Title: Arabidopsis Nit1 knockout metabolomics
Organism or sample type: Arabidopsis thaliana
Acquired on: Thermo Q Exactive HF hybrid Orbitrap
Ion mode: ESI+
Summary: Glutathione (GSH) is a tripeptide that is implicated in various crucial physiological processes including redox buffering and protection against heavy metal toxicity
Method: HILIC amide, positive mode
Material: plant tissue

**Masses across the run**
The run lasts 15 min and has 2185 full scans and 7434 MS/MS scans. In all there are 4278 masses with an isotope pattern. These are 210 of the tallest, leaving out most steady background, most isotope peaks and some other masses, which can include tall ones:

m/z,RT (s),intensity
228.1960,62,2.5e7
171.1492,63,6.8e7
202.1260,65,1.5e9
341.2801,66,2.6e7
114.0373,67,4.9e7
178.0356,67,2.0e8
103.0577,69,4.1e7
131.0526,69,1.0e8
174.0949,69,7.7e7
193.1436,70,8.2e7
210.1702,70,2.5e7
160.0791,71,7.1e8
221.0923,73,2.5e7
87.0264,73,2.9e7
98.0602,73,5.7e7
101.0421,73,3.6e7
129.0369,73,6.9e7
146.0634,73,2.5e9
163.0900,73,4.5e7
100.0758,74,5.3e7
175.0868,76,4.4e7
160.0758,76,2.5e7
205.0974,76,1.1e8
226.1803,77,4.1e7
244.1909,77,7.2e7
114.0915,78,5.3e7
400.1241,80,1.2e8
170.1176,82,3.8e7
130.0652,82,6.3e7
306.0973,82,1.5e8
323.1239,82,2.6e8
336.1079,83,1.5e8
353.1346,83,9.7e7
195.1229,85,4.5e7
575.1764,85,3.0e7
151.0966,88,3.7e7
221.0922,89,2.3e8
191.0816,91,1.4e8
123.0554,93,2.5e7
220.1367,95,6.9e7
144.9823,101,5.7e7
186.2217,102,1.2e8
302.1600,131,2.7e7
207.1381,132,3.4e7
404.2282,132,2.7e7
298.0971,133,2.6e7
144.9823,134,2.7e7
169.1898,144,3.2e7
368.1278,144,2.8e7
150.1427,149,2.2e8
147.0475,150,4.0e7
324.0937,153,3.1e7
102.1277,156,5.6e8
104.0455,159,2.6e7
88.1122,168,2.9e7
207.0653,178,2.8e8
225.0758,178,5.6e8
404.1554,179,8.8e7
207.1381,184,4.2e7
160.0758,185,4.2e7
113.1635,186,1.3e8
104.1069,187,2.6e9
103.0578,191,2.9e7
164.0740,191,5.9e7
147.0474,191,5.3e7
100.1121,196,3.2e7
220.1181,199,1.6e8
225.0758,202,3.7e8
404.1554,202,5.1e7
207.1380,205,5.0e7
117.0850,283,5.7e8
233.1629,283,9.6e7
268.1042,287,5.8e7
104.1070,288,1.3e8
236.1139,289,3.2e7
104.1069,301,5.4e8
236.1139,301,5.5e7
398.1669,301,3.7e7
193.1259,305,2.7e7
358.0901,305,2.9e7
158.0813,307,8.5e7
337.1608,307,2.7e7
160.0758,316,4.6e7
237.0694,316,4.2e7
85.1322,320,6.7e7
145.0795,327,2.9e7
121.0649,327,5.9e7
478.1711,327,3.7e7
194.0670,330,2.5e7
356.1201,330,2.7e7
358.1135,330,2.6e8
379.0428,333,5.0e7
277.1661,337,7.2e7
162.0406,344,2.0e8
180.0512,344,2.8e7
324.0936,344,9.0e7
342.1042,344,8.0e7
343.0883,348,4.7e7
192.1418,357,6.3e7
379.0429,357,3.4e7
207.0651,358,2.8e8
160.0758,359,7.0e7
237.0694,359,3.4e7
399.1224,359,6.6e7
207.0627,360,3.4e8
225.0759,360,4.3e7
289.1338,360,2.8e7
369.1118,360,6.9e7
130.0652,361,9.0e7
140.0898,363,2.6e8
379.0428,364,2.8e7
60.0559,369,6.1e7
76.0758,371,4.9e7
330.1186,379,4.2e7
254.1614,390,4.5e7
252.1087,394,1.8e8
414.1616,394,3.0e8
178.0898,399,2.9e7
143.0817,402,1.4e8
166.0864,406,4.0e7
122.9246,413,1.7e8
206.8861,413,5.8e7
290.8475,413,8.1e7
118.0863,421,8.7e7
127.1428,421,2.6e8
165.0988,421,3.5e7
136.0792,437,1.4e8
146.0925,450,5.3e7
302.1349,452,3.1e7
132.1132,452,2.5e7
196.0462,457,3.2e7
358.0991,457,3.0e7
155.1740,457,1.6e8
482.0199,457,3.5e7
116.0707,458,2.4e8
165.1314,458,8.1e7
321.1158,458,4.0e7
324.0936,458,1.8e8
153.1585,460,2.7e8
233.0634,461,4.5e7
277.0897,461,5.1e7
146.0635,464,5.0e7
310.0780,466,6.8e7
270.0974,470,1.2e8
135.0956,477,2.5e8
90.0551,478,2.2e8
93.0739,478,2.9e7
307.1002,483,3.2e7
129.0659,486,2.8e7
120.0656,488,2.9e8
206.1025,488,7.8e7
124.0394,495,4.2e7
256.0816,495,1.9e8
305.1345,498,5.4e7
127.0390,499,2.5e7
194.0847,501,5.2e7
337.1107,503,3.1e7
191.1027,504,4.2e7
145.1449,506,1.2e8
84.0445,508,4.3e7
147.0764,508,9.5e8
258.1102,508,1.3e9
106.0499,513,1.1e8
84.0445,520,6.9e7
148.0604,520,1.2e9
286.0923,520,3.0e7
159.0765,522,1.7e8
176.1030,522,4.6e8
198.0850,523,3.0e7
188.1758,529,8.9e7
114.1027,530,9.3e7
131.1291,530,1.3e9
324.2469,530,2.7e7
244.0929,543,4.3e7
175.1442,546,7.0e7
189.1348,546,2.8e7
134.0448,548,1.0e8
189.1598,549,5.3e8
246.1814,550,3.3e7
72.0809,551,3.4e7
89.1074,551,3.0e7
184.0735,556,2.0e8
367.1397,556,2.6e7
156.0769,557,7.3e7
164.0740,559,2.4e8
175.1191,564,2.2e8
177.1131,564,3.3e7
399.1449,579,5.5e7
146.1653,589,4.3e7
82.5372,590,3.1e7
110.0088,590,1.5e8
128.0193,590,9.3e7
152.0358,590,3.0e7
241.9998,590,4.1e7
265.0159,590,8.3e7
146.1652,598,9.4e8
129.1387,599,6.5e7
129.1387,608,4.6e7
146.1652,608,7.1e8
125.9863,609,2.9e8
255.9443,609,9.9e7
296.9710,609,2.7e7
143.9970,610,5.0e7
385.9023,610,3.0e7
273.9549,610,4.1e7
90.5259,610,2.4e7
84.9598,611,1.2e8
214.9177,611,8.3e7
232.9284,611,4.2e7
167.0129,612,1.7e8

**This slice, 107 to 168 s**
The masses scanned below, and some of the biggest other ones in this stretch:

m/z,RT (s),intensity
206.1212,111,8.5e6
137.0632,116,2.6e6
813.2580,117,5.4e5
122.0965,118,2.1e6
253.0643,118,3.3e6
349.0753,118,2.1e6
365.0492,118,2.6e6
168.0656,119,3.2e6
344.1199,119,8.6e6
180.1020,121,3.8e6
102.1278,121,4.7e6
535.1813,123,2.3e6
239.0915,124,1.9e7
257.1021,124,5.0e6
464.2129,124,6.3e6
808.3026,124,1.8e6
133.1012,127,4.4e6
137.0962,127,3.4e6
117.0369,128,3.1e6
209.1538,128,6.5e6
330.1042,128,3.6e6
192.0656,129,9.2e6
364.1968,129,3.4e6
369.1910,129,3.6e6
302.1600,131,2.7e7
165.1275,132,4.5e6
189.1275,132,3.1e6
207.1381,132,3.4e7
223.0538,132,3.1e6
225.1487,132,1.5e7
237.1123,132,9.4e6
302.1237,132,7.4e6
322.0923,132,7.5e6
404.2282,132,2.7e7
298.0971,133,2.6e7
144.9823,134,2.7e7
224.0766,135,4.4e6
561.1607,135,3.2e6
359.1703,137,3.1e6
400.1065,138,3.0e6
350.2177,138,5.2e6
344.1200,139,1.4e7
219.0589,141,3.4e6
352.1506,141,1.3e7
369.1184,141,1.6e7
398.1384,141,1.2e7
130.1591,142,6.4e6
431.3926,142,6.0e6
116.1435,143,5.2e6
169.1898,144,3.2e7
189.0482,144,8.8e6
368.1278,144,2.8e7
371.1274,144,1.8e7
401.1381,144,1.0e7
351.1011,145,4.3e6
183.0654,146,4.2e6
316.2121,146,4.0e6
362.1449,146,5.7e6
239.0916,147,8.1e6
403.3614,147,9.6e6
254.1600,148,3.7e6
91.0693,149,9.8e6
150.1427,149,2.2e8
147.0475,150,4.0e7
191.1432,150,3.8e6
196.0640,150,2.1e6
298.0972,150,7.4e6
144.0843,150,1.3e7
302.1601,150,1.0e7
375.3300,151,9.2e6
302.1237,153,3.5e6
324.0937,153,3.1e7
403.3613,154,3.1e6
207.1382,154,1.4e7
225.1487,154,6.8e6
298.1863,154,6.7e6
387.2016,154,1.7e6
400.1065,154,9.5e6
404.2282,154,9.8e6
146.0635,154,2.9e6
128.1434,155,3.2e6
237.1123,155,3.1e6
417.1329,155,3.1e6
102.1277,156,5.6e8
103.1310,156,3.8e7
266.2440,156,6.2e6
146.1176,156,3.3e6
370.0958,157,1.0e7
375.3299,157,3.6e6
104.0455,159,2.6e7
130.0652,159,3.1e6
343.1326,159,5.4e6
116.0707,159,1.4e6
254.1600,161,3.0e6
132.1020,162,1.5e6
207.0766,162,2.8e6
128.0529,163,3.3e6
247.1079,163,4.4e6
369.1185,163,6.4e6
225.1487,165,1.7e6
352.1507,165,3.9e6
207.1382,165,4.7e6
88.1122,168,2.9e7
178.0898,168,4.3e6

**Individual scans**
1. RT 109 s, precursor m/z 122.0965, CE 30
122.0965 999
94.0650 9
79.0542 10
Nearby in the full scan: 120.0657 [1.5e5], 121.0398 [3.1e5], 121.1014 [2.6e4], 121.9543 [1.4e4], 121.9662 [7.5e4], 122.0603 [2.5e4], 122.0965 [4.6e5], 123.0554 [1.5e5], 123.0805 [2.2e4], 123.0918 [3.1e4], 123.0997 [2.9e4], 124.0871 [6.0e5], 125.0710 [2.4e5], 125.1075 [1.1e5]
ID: Ion C8H12N+, likely [M+H]+ of C8H11N; structure open. This scan alone may not settle the call.
Structure candidates for C8H11N [M+H]+, most likely first: N-ethylaniline, CCNc1ccccc1 0.26 | 2-Ethylaniline, CCc1ccccc1N 0.05 | other 0.69
Fragment ions: 79.0542 C6H7+ loss of C2H5N | 94.0650 C6H8N+ loss of C2H4 | 122.0965 C8H12N+ (precursor)

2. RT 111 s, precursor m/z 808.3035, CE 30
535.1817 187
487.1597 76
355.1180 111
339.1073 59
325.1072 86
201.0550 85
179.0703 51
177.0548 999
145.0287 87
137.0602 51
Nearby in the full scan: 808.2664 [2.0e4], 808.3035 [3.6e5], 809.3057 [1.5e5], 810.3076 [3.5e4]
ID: Ion C38H50NO18+, likely [M+NH4]+ of C38H46O18; structure open.
Fragment ions: 137.0602 C8H9O2+ | 145.0287 C9H5O2+ | 177.0548 C10H9O3+ | 179.0703 C10H11O3+ | 201.0550 C12H9O3+ | 325.1072 C19H17O5+ | 339.1073 C16H19O8+ | 355.1180 C20H19O6+ | 487.1597 C25H27O10+ | 535.1817 C26H31O12+

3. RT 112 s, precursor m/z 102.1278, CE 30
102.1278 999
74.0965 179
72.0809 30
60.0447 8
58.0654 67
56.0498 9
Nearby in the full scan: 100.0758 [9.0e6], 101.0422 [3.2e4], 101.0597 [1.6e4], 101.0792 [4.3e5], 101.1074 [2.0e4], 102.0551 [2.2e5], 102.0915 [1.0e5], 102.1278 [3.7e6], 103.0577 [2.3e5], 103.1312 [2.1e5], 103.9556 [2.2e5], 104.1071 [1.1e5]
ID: Ion C6H16N+, likely [M+H]+ of C6H15N; structure open. Likely class: Organonitrogen compounds.
Structure candidates for C6H15N [M+H]+, most likely first: Triethylamine, CCN(CC)CC 0.45 | other 0.55
Fragment ions: 58.0654 C3H8N+ loss of C3H8 | 72.0809 C4H10N+ loss of C2H6 | 74.0965 C4H12N+ loss of C2H4 | 102.1278 C6H16N+ (precursor)

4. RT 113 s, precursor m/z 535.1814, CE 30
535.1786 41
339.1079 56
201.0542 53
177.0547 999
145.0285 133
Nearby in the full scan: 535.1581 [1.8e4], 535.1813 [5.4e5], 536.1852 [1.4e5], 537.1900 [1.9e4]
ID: Comes out with scan 2, which has this ion among its fragments, so it may be a piece broken off in the ion source. Going by this scan only: Composition C26H31O12+; not identified further.
Fragment ions: 145.0285 C9H5O2+ | 177.0547 C10H9O3+ | 201.0542 C12H9O3+ | 339.1079 C16H19O8+ loss of C10H12O4 | 535.1786 C26H31O12+ (precursor)

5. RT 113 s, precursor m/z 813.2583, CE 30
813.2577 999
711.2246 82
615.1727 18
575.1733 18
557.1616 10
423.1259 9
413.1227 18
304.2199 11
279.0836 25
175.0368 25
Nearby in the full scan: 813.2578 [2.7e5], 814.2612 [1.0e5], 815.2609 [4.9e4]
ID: Ion C38H46NaO18+, likely [M+Na]+ of C38H46O18; structure open. Another ion of the same compound would help confirm this.
Fragment ions: 175.0368 C8H8NaO3+ | 279.0836 C12H16NaO6+ | 413.1227 C22H21O8+ | 423.1259 C18H24NaO10+ | 557.1616 C26H30NaO12+ | 575.1733 C26H32NaO13+ | 615.1727 C30H31O14+ loss of C8H15NaO4 | 711.2246 C34H40NaO15+ loss of C4H6O3 | 813.2577 C38H46NaO18+ (precursor)

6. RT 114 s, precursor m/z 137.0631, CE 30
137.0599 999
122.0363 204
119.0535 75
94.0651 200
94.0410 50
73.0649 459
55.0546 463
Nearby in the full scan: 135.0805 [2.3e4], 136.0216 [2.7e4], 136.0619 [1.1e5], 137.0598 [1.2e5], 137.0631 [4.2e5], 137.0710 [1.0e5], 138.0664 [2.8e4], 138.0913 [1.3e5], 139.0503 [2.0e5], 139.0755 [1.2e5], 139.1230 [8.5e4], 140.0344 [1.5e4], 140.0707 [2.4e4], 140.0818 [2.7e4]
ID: Neutral losses: H2O to 119.0535. Low-mass fragments fit 73.0649 C4H9O+. Formula: undetermined. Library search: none.

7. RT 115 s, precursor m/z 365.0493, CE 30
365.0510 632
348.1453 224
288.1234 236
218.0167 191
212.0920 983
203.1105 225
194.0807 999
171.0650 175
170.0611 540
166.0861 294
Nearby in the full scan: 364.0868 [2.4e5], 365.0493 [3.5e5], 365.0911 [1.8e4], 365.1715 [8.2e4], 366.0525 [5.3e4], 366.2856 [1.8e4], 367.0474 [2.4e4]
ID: Ion formula probably C12H22KO6S2+. Another ion of the same compound would help confirm this.

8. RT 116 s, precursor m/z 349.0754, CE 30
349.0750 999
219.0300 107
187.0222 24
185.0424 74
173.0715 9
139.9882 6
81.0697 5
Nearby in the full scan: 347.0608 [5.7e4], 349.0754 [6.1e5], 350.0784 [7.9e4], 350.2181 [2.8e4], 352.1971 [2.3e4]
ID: Comes out with scan 7, and together they fit one molecule, C12H22O6S2, as [M+K]+ there and [M+Na]+ here. That would make the ion C12H22NaO6S2+.
Fragment ions: 81.0697 C6H9+ | 187.0222 C6H12NaOS2+ loss of C6H10O5 | 219.0300 C6H12NaO5S+ loss of C6H10OS | 349.0750 C12H22NaO6S2+ (precursor)

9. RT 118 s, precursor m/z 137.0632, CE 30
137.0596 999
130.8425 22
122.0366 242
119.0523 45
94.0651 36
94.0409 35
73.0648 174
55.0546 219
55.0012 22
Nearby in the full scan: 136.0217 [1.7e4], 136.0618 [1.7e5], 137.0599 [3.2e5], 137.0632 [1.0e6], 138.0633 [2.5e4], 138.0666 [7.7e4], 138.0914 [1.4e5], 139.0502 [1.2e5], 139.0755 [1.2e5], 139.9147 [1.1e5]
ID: Neutral losses: H2O to 119.0523. Low-mass fragments fit 73.0648 C4H9O+. Formula: undetermined. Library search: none.

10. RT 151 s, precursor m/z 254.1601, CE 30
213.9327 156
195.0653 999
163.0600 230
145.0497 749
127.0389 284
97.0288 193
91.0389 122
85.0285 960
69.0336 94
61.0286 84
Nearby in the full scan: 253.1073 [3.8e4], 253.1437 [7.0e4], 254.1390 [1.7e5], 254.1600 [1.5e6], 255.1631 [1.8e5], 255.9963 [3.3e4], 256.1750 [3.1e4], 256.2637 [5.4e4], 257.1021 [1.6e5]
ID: Ion C10H24NO6+, likely [M+NH4]+ of C10H20O6; structure open. Some main peaks are unassigned, so the spectrum may be mixed.

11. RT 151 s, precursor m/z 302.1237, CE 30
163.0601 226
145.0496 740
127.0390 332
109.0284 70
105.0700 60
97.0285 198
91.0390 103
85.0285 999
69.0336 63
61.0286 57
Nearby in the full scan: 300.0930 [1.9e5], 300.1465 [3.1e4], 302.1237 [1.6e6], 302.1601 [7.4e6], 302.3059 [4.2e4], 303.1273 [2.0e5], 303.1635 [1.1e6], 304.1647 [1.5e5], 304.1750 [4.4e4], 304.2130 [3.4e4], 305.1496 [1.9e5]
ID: Likely Benzoyl-beta-D-glucoside, O=C(OC1OC(CO)C(O)C(O)C1O)c1ccccc1 or a close isomer (C13H16O7, [M+NH4]+). Likely class: Organooxygen compounds. The spectrum may be mixed.
Fragment ions: 61.0286 C2H5O2+ | 69.0336 C4H5O+ | 85.0285 C4H5O2+ | 91.0390 C3H7O3+ | 97.0285 C5H5O2+ | 105.0700 C8H9+ loss of C5H11NO7 | 109.0284 C6H5O2+ loss of C7H15NO5 | 127.0390 C6H7O3+ loss of C7H13NO4 | 145.0496 C6H9O4+ loss of C7H11NO3 | 163.0601 C6H11O5+ loss of C7H9NO2

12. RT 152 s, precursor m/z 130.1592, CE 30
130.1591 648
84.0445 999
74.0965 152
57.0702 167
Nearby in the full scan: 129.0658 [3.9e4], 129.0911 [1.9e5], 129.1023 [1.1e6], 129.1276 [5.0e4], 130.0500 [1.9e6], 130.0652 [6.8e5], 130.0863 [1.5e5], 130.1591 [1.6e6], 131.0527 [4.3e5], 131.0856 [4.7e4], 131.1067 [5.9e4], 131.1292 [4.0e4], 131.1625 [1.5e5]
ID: Composition C8H20N+; not identified further. The spectrum may be mixed.

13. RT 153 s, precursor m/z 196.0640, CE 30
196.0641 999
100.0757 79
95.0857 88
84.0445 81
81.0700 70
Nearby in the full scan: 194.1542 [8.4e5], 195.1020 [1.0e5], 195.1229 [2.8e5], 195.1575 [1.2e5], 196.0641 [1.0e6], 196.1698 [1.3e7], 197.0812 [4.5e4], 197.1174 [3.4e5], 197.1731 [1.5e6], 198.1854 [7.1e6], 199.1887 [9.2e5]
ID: Ion formula probably C6H14NO4S+. The spectrum may be mixed.
Fragment ions: 81.0700 C6H9+ | 84.0445 C4H6NO+ | 100.0757 C5H10NO+ loss of CH4O3S | 196.0641 C6H14NO4S+ (precursor)

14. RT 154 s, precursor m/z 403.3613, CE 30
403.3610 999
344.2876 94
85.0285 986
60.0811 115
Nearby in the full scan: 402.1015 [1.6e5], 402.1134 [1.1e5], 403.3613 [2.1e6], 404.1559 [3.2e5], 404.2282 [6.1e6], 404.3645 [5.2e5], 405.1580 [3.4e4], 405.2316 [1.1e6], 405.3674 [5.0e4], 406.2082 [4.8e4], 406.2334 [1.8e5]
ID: Low-mass fragments fit 85.0285 C4H5O2+, 60.0811 C3H10N+. Formula: undetermined. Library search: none.

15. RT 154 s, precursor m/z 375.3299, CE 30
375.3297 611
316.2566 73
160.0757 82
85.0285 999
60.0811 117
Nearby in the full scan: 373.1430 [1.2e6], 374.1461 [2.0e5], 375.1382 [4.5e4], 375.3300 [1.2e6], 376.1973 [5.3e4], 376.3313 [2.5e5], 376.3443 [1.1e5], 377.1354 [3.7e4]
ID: Low-mass fragments fit 85.0285 C4H5O2+, 60.0811 C3H10N+. Formula: undetermined. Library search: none.

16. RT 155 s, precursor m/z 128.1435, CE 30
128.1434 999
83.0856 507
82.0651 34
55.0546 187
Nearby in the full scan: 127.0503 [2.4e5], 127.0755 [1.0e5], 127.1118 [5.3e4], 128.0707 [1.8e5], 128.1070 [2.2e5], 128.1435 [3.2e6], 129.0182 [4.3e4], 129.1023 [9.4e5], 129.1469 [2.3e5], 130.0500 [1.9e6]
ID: Composition C8H18N+; not identified further. Likely class: Organonitrogen compounds.
Fragment ions: 55.0546 C4H7+ loss of C4H11N | 83.0856 C6H11+ loss of C2H7N | 128.1434 C8H18N+ (precursor)

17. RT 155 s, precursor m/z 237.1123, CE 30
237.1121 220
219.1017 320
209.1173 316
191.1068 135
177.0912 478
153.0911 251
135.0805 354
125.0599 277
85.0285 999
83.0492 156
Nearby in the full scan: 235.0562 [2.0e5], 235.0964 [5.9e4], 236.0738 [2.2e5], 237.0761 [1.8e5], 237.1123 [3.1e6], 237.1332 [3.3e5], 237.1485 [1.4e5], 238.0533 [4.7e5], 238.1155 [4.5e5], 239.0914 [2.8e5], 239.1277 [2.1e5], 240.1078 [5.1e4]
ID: Ion C13H17O4+, likely [M+H]+ of C13H16O4; structure open.
Structure candidates for C13H16O4 [M+H]+, most likely first: CC1(C)CC(=O)C2=C(C1)OC1OC(=O)CC21C 0.08 | CC1(C)CC(=O)C2=C(C1)OC1(C)OC(=O)CC21 0.05 | other 0.87
Fragment ions: 83.0492 C5H7O+ loss of C8H10O3 | 85.0285 C4H5O2+ loss of C9H12O2 | 125.0599 C7H9O2+ loss of C6H8O2 | 135.0805 C9H11O+ loss of C4H6O3 | 153.0911 C9H13O2+ loss of C4H4O2 | 177.0912 C11H13O2+ loss of C2H4O2 | 191.1068 C12H15O2+ loss of CH2O2 | 209.1173 C12H17O3+ loss of CO | 219.1017 C13H15O3+ loss of H2O | 237.1121 C13H17O4+ (precursor)

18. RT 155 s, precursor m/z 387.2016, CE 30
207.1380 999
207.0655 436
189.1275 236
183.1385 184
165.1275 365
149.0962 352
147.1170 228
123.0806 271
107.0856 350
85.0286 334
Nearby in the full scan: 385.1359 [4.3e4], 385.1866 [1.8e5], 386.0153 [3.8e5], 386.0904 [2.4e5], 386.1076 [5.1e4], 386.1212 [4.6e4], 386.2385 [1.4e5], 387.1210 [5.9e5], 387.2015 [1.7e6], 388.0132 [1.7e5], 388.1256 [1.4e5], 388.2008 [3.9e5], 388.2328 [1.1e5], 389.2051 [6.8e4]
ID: Composition C19H31O8+; not identified further.
Structure candidates for C19H30O8 [M+H]+, most likely first: CC(=O)C=CC12OC1(C)CC(OC1OC(CO)C(O)C(O)C1O)CC2(C)C 0.12 | other 0.88
Fragment ions: 85.0286 C4H5O2+ | 107.0856 C8H11+ | 123.0806 C8H11O+ | 147.1170 C11H15+ | 149.0962 C10H13O+ | 165.1275 C11H17O+ | 183.1385 C11H19O2+ | 189.1275 C13H17O+ loss of C6H14O7 | 207.0655 C11H11O4+ | 207.1380 C13H19O2+ loss of C6H12O6

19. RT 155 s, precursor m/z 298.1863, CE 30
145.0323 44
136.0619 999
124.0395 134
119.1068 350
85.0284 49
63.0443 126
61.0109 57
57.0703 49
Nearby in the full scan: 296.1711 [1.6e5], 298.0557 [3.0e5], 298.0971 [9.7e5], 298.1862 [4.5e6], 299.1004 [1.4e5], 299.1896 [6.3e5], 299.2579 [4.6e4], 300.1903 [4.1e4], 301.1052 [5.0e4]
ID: Ion C12H28NO7+, likely [M+NH4]+ of C12H24O7; structure open.

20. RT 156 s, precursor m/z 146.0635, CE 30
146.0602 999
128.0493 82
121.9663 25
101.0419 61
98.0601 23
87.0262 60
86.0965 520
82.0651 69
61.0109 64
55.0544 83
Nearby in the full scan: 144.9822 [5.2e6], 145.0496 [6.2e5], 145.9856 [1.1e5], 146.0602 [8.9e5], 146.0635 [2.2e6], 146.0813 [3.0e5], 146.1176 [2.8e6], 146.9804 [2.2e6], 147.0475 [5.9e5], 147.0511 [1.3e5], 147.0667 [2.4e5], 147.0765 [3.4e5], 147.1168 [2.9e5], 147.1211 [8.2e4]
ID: Ranked ion formulas (unconfirmed): C6H12NOS+, score 0.91. Under C6H12NOS+: peaks explained: 101.0419 C5H9S+, 98.0601 C5H8NO+, 87.0262 C4H7S+, 86.0965 C5H12N+, 82.0651 C5H8N+, 61.0109 C2H5S+, 55.0544 C4H7+. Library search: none. The spectrum may be mixed.

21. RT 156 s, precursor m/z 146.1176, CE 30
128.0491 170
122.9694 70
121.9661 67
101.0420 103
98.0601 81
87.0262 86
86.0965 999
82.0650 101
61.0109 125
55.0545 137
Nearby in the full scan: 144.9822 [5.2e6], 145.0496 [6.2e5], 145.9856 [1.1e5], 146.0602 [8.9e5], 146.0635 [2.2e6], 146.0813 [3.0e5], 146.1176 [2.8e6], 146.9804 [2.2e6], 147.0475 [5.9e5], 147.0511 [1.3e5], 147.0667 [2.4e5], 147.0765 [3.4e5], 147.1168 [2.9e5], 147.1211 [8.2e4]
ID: Composition C7H16NO2+; not identified further. Likely class: Carboxylic acids and derivatives.
Fragment ions: 55.0545 C4H7+ loss of C3H9NO2 | 82.0650 C5H8N+ | 86.0965 C5H12N+ loss of C2H4O2 | 98.0601 C5H8NO+

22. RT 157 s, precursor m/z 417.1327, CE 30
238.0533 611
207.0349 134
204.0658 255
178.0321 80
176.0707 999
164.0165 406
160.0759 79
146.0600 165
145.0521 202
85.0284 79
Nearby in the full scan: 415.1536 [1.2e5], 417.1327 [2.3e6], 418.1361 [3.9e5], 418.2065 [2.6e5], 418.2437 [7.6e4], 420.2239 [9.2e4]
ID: Ion C17H25N2O8S+, likely [M+NH4]+ of C17H21NO8S; structure open.
Fragment ions: 85.0284 C4H5O2+ | 145.0521 C9H7NO+• | 146.0600 C9H8NO+ | 160.0759 C10H10NO+ | 164.0165 C8H6NOS+ | 176.0707 C10H10NO2+ | 178.0321 C9H8NOS+ | 204.0658 C11H10NO3+ | 207.0349 C10H9NO2S+• | 238.0533 C11H12NO3S+ loss of C6H13NO5

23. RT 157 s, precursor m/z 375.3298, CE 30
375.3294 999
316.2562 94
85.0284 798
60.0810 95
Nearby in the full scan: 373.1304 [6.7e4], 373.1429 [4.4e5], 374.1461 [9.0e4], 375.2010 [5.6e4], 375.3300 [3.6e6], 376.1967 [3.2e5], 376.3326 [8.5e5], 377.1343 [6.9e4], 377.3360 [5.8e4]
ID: Neutral losses: C3H9N to 316.2562. Low-mass fragments fit 85.0284 C4H5O2+, 60.0810 C3H10N+. Formula: undetermined. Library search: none.

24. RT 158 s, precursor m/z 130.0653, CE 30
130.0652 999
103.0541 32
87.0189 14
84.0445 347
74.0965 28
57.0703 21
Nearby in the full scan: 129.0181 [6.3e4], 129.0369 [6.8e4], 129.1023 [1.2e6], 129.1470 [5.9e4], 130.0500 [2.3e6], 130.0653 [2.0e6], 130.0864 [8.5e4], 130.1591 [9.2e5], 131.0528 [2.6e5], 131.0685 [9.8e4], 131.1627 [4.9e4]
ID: Ion formula probably C9H8N+. This scan alone may not settle the call. The spectrum may be mixed.

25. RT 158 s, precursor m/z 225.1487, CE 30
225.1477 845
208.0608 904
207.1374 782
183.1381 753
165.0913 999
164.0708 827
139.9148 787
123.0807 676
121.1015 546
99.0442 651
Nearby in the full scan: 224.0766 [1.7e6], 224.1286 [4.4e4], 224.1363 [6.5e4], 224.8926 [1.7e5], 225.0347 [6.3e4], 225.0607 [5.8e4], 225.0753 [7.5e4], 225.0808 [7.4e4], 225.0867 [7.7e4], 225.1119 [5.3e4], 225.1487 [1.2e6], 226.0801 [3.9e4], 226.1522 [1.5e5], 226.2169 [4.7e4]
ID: Ion C13H21O3+, likely [M+H]+ of C13H20O3; structure open.
Fragment ions: 99.0442 C5H7O2+ loss of C8H14O | 121.1015 C9H13+ loss of C4H8O3 | 123.0807 C8H11O+ loss of C5H10O2 | 165.0913 C10H13O2+ loss of C3H8O | 183.1381 C11H19O2+ loss of C2H2O | 207.1374 C13H19O2+ loss of H2O | 225.1477 C13H21O3+ (precursor)

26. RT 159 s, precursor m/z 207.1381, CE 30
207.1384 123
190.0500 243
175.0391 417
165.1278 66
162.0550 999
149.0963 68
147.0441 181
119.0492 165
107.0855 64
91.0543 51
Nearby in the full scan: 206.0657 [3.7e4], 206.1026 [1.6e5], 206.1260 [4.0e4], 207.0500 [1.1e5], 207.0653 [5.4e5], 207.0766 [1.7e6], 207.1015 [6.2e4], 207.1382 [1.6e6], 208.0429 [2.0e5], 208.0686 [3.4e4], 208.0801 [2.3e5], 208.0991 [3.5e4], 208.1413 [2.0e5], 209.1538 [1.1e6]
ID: Elutes with scan 25, and the two masses fit one molecule, C13H20O3, as [M+H]+ there and [M+H-H2O]+ here. The ion is then C13H19O2+.

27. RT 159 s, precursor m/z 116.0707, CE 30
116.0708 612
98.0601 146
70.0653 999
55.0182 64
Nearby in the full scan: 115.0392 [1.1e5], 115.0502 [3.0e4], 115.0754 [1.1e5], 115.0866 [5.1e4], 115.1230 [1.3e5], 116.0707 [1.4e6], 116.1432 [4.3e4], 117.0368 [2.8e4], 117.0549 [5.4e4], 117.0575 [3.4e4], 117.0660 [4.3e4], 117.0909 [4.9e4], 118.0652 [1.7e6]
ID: Composition C5H10NO2+; not identified further. May be an in-source fragment.
Fragment ions: 55.0182 C3H3O+ loss of C2H7NO | 70.0653 C4H8N+ loss of CH2O2 | 98.0601 C5H8NO+ loss of H2O | 116.0708 C5H10NO2+ (precursor)

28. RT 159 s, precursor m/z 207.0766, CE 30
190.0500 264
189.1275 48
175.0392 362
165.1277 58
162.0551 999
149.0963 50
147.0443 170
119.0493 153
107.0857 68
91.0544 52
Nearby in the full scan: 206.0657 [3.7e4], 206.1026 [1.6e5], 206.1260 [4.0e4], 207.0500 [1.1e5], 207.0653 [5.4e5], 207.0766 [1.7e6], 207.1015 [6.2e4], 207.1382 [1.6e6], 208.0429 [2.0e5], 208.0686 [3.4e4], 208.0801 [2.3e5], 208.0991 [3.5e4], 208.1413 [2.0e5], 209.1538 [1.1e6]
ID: Ion C10H11N2O3+, likely [M+H]+ of C10H10N2O3; structure open. The spectrum may be mixed.
Structure candidates for C10H10N2O3 [M+H]+, most likely first: 2-amino-2-(5-hydroxy-1H-indol-3-yl)acetic acid, NC(C(=O)O)c1c[nH]c2ccc(O)cc12 0.06 | Caroxazone, NC(=O)CN1Cc2ccccc2OC1=O 0.04 | other 0.90
Fragment ions: 91.0544 C7H7+ loss of C3H4N2O3 | 107.0857 C8H11+ loss of C2N2O3 | 119.0493 C8H7O+ loss of C2H4N2O2 | 147.0443 C9H7O2+ loss of CH4N2O | 162.0551 C9H8NO2+ loss of CH3NO | 190.0500 C10H8NO3+ loss of NH3

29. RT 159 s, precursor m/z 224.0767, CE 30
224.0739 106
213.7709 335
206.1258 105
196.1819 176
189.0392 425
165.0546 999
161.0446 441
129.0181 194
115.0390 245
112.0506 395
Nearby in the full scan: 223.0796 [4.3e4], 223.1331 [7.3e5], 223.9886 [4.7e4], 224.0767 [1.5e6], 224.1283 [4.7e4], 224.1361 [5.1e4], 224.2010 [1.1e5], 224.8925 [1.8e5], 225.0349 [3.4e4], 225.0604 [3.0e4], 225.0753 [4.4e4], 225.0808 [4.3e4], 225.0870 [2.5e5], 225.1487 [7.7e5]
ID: Ion formula probably C7H14NO7+.

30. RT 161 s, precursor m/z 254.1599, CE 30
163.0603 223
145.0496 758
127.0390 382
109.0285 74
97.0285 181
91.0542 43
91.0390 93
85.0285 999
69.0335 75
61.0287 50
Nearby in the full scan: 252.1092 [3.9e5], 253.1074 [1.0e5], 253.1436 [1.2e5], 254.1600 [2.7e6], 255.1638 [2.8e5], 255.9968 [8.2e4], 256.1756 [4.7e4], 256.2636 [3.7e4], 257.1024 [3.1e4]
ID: Ion C10H24NO6+, likely [M+NH4]+ of C10H20O6; structure open.
Structure candidates for C10H20O6 [M+NH4]+, most likely first: Butyl-a-glucopyranoside, CCCCOC1OC(CO)C(O)C(O)C1O 0.29 | 2-butan-2-yloxy-6-(hydroxymethyl)oxane-3,4,5-triol, CCC(C)OC1OC(CO)C(O)C(O)C1O 0.09 | 2-(hydroxymethyl)-6-(2-methylpropoxy)oxane-3,4,5-triol, CC(C)COC1OC(CO)C(O)C(O)C1O 0.07 | n-butyl-beta-d-fructopyranoside, CCCCOC1(CO)OCC(O)C(O)C1O 0.03 | other 0.52
Fragment ions: 61.0287 C2H5O2+ loss of C8H19NO4 | 69.0335 C4H5O+ | 85.0285 C4H5O2+ | 91.0390 C3H7O3+ loss of C7H17NO3 | 91.0542 C7H7+ | 97.0285 C5H5O2+ | 109.0285 C6H5O2+ | 127.0390 C6H7O3+

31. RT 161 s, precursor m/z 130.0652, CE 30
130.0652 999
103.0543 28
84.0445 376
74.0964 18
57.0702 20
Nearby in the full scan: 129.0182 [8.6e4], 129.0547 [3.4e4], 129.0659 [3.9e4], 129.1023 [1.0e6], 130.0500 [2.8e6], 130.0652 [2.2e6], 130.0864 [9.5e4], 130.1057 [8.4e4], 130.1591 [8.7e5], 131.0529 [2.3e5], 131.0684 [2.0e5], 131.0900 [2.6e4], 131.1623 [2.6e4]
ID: Ion formula probably C9H8N+. This scan alone may not settle the call. The spectrum may be mixed.

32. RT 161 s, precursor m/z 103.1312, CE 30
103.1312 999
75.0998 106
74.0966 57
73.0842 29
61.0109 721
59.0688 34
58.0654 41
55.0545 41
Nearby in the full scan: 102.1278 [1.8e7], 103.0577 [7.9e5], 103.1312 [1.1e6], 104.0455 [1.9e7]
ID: Composition C6H16N+; not identified further. The selected precursor is its M+1 isotope peak.

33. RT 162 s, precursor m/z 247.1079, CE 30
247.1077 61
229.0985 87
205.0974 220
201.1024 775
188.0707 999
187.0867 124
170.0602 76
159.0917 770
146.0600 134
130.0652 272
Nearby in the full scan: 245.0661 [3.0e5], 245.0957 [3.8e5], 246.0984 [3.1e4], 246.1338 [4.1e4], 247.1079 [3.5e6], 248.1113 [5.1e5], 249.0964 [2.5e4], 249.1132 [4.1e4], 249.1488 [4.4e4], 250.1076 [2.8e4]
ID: Level 2: N-Acetyltryptophan | C13H14N2O3 | [M+H]+ | C(=O)(O)C(Cc1c[nH]c2ccccc12)N=C(C)O A positional isomer or stereoisomer could give the same spectrum. Belongs to Organic acids and derivatives > Carboxylic acids and derivatives.
Fragment ions: 130.0652 C9H8N+ indolylmethyl (quinolinium) | 146.0600 C9H8NO+ loss of C4H7NO2 | 159.0917 C10H11N2+ tryptophan immonium | 170.0602 C11H8NO+ loss of C2H7NO2 | 187.0867 C11H11N2O+ loss of C2H4O2 | 188.0707 C11H10NO2+ from *C(Cc1c[nH]c2ccccc12)C(=O)O | 201.1024 C12H13N2O+ loss of CH2O2 | 205.0974 C11H13N2O2+ loss of C2H2O | 247.1077 C13H15N2O3+ (precursor)

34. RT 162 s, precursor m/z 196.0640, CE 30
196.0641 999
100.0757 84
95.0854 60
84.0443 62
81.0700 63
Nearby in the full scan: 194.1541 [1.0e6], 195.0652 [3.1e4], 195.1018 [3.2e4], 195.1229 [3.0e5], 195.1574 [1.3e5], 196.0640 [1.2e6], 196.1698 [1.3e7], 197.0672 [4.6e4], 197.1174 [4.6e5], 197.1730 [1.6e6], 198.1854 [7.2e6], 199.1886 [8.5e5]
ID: Likely MES, O=S(=O)(O)CCN1CCOCC1 (C6H13NO4S, [M+H]+). The spectrum may be mixed.
Structure candidates for C6H13NO4S [M+H]+, most likely first: MES, O=S(=O)(O)CCN1CCOCC1 0.75 | other 0.25
Fragment ions: 81.0700 C6H9+ | 84.0443 C4H6NO+ | 100.0757 C5H10NO+ methylene-morpholinium | 196.0641 C6H14NO4S+ (precursor)

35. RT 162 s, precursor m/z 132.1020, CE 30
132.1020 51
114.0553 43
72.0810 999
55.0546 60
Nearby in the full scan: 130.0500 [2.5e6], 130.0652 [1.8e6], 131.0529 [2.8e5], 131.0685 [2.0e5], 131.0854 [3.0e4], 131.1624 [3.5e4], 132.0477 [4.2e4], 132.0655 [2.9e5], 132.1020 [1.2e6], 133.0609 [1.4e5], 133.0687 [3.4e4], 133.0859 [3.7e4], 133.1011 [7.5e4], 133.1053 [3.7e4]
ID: Ion C6H14NO2+, likely [M+H]+ of C6H13NO2; structure open. Likely class: Carboxylic acids and derivatives.
Fragment ions: 55.0546 C4H7+ loss of C2H7NO2 | 72.0810 C4H10N+ loss of C2H4O2 | 132.1020 C6H14NO2+ (precursor)

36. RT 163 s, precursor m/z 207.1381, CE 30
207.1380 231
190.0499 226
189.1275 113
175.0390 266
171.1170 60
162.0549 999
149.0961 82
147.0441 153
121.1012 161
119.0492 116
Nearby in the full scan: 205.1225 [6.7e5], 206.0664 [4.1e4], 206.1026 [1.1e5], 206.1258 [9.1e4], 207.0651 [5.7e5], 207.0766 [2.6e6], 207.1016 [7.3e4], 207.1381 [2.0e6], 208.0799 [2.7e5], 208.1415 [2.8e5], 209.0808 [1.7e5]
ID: Composition C13H19O2+; not identified further. Some main peaks are unassigned, so the spectrum may be mixed. The spectrum may be mixed.

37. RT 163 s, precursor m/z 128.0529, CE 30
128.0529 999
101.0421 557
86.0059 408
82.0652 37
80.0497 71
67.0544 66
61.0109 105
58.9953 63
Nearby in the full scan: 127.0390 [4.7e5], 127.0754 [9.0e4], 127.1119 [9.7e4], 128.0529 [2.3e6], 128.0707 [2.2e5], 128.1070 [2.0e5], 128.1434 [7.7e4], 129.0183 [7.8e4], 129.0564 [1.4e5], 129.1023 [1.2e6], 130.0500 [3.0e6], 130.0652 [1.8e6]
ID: Composition C6H10NS+; not identified further.
Structure candidates for C6H9NS [M+H]+, most likely first: 2-methyl-1-methylsulfanylcyclopropane-1-carbonitrile, CSC1(C#N)CC1C 0.08 | 2-methylsulfanylpent-4-enenitrile, C=CCC(C#N)SC 0.05 | other 0.87
Fragment ions: 58.9953 C2H3S+ loss of C4H7N | 61.0109 C2H5S+ loss of C4H5N | 67.0544 C5H7+ loss of CH3NS | 80.0497 C5H6N+ loss of CH4S | 82.0652 C5H8N+ loss of CH2S | 86.0059 C3H4NS+ loss of C3H6 | 101.0421 C5H9S+ loss of HCN | 128.0529 C6H10NS+ (precursor)

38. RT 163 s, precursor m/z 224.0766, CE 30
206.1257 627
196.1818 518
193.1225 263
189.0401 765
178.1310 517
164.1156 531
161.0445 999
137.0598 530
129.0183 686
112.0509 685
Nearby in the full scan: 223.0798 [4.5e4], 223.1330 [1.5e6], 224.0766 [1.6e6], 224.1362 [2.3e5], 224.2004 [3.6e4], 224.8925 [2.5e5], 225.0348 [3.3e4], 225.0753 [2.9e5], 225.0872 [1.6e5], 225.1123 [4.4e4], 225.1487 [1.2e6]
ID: Composition C7H14NO7+; not identified further. This scan alone may not settle the call.

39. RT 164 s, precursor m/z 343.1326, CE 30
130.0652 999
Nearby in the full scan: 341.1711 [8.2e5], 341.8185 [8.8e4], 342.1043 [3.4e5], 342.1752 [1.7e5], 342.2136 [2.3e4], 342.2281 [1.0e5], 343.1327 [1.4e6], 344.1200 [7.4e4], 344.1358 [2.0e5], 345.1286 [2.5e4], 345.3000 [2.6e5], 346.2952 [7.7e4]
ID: Low-mass fragments fit 130.0652 C9H8N+. Ranked ion formulas (unconfirmed): C15H23N2O5S+, score 0.76. If right, neutral C15H22N2O5S, [M+H]+. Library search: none.

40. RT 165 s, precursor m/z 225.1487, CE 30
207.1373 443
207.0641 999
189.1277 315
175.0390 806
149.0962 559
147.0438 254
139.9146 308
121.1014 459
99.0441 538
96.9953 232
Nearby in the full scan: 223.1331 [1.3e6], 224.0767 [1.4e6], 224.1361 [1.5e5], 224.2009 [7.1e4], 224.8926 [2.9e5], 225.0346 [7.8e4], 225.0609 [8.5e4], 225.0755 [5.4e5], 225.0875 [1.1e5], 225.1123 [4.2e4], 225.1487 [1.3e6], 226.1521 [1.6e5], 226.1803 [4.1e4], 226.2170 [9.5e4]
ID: Composition C13H21O3+; not identified further.
Fragment ions: 99.0441 C5H7O2+ loss of C8H14O | 121.1014 C9H13+ loss of C4H8O3 | 149.0962 C10H13O+ loss of C3H8O2 | 189.1277 C13H17O+ loss of 2 H2O | 207.1373 C13H19O2+ loss of H2O

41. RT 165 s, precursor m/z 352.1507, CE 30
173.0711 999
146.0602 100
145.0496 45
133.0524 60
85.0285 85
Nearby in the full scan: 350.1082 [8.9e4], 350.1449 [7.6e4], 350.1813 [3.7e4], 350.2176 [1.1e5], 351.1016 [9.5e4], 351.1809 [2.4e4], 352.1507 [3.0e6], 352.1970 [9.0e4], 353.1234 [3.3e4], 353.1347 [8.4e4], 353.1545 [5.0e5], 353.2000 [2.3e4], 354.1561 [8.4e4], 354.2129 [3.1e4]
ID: Ion C16H22N3O6+, likely [M+NH4]+ of C16H18N2O6; structure open.
Structure candidates for C16H18N2O6 [M+NH4]+, most likely first: Cappariloside A, N#CCc1c[nH]c2cccc(OC3OC(CO)C(O)C(O)C3O)c12 0.23 | N#CCc1c[nH]c2cc(OC3OC(CO)C(O)C(O)C3O)ccc12 0.08 | other 0.69
Fragment ions: 85.0285 C4H5O2+ | 145.0496 C6H9O4+ | 146.0602 C9H8NO+ | 173.0711 C10H9N2O+ loss of C6H13NO5

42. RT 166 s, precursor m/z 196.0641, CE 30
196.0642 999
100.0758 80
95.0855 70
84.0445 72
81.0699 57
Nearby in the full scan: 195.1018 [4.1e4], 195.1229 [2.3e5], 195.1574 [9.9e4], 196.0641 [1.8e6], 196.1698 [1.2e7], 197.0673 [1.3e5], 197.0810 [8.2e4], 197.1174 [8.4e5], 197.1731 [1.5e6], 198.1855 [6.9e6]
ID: Likely MES, O=S(=O)(O)CCN1CCOCC1 (C6H13NO4S, [M+H]+). The spectrum may be mixed.
Structure candidates for C6H13NO4S [M+H]+, most likely first: MES, O=S(=O)(O)CCN1CCOCC1 0.75 | other 0.25
Fragment ions: 81.0699 C6H9+ | 84.0445 C4H6NO+ | 100.0758 C5H10NO+ methylene-morpholinium | 196.0642 C6H14NO4S+ (precursor)

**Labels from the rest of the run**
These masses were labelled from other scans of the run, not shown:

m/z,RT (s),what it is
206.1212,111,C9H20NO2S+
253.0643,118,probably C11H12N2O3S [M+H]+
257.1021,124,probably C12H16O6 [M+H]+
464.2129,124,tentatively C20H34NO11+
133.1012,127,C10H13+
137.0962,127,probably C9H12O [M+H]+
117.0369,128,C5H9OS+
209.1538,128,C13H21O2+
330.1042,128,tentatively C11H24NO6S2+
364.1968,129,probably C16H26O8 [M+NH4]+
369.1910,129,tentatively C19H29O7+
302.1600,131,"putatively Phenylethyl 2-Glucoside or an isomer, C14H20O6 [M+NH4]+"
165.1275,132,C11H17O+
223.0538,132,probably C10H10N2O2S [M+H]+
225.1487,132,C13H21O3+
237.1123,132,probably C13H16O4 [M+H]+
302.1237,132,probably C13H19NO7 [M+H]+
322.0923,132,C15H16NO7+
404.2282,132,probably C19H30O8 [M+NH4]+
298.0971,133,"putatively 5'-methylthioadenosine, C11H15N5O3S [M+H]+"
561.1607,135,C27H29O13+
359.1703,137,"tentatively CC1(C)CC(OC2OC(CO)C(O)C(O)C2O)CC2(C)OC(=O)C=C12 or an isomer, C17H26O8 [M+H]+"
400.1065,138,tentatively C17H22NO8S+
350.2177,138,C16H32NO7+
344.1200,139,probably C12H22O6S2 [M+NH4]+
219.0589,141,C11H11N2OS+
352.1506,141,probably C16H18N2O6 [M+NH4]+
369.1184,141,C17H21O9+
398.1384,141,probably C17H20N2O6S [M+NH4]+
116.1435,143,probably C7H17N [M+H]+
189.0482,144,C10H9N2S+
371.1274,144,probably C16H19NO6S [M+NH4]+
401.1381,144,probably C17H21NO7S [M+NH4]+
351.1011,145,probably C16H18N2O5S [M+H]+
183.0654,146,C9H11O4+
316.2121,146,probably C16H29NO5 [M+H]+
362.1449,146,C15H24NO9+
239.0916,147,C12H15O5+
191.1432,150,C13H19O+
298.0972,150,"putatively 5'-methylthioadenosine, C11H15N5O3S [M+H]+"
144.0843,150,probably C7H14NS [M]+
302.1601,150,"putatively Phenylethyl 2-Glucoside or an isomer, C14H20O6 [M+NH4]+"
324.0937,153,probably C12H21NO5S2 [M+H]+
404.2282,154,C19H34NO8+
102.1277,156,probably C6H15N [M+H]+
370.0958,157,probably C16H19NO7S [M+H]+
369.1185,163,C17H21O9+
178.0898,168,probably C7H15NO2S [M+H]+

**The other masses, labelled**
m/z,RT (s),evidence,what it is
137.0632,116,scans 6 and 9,not assigned
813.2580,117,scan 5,probably C38H46O18 [M+Na]+
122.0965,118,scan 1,probably C8H11N [M+H]+
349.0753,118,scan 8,probably C12H22O6S2 [M+Na]+
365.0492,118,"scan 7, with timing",probably [M+K]+ of the molecule that gives 349.0753 (C12H22O6S2)
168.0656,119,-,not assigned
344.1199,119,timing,probably [M+NH4]+ of the molecule that gives 349.0753 (C12H22O6S2)
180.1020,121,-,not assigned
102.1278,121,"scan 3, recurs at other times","probably C6H15N [M+H]+ (perhaps background, or a peak's tail)"
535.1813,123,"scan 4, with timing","C26H31O12+, probably an in-source fragment of the molecule that gives 808.3026 (C38H46O18)"
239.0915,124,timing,probably [M+H-H2O]+ of the molecule that gives 257.1021 (C12H16O6)
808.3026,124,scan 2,probably C38H46O18 [M+NH4]+
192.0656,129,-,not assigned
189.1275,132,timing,probably [M+H-2H2O]+ of the molecule that gives 225.1487 (C13H20O3)
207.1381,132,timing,probably [M+H-H2O]+ of the molecule that gives 225.1487 (C13H20O3)
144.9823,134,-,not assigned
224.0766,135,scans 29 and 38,tentatively C7H14NO7+
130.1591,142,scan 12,probably C8H20N+ (the spectrum may be mixed)
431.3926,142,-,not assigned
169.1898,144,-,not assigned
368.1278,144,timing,probably [M+NH4]+ of the molecule that gives 351.1011 (C16H18N2O5S)
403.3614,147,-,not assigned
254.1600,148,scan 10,probably C10H20O6 [M+NH4]+ (the spectrum may be mixed)
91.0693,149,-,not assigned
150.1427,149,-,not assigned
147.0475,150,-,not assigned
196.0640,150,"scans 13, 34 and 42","likely MES, C6H13NO4S [M+H]+ (the spectrum may be mixed), usually a lab contaminant"
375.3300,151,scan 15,not assigned
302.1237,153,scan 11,"likely Benzoyl-beta-D-glucoside or an isomer, C13H16O7 [M+NH4]+ (the spectrum may be mixed)"
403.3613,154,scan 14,not assigned
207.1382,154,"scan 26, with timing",probably [M+H-H2O]+ of the molecule that gives 225.1487 (C13H20O3)
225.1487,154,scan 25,probably C13H20O3 [M+H]+
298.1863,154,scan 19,probably C12H24O7 [M+NH4]+
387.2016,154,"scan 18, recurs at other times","C19H31O8+ (perhaps background, or a peak's tail)"
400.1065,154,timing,probably [M+H]+ of the molecule that gives 417.1329 (C17H21NO8S)
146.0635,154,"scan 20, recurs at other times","not assigned (perhaps background, or a peak's tail)"
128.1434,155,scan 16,C8H18N+
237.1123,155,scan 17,probably C13H16O4 [M+H]+
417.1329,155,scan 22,probably C17H21NO8S [M+NH4]+
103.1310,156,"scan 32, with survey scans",probably an isotope peak of 102.1277
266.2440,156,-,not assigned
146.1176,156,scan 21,C7H16NO2+
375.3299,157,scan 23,not assigned
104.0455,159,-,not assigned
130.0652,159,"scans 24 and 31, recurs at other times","tentatively C9H8N+ (the spectrum may be mixed) (perhaps background, or a peak's tail)"
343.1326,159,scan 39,not assigned
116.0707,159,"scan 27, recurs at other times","C5H10NO2+ (perhaps background, or a peak's tail)"
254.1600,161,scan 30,probably C10H20O6 [M+NH4]+
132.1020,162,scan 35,probably C6H13NO2 [M+H]+
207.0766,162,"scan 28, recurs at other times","probably C10H10N2O3 [M+H]+ (the spectrum may be mixed) (perhaps background, or a peak's tail)"
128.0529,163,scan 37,C6H10NS+
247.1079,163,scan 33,"putatively N-Acetyltryptophan, C13H14N2O3 [M+H]+"
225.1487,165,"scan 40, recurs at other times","C13H21O3+ (perhaps background, or a peak's tail)"
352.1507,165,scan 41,probably C16H18N2O6 [M+NH4]+
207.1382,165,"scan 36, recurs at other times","probably C13H19O2+ (the spectrum may be mixed) (perhaps background, or a peak's tail)"
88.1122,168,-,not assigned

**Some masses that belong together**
- At 118 s, 3 masses probably come from one molecule, C12H22O6S2: 349.0753 [M+Na]+, 344.1199 [M+NH4]+ and 365.0492 [M+K]+.
- At 124 s, 2 masses probably come from one molecule, C38H46O18: 808.3026 [M+NH4]+ and 535.1813 fragment.
- At 124 s, 2 masses probably come from one molecule, C12H16O6: 257.1021 [M+H]+ and 239.0915 [M+H-H2O]+.
- At 132 s, 3 masses probably come from one molecule, C13H20O3: 225.1487 [M+H]+, 207.1381 [M+H-H2O]+ and 189.1275 [M+H-2H2O]+.
- At 145 s, 2 masses probably come from one molecule, C16H18N2O5S: 351.1011 [M+H]+ and 368.1278 [M+NH4]+.
- At 154 s, 2 masses probably come from one molecule, C13H20O3: 225.1487 [M+H]+ and 207.1382 [M+H-H2O]+.
- At 155 s, 2 masses probably come from one molecule, C17H21NO8S: 417.1329 [M+NH4]+ and 400.1065 [M+H]+.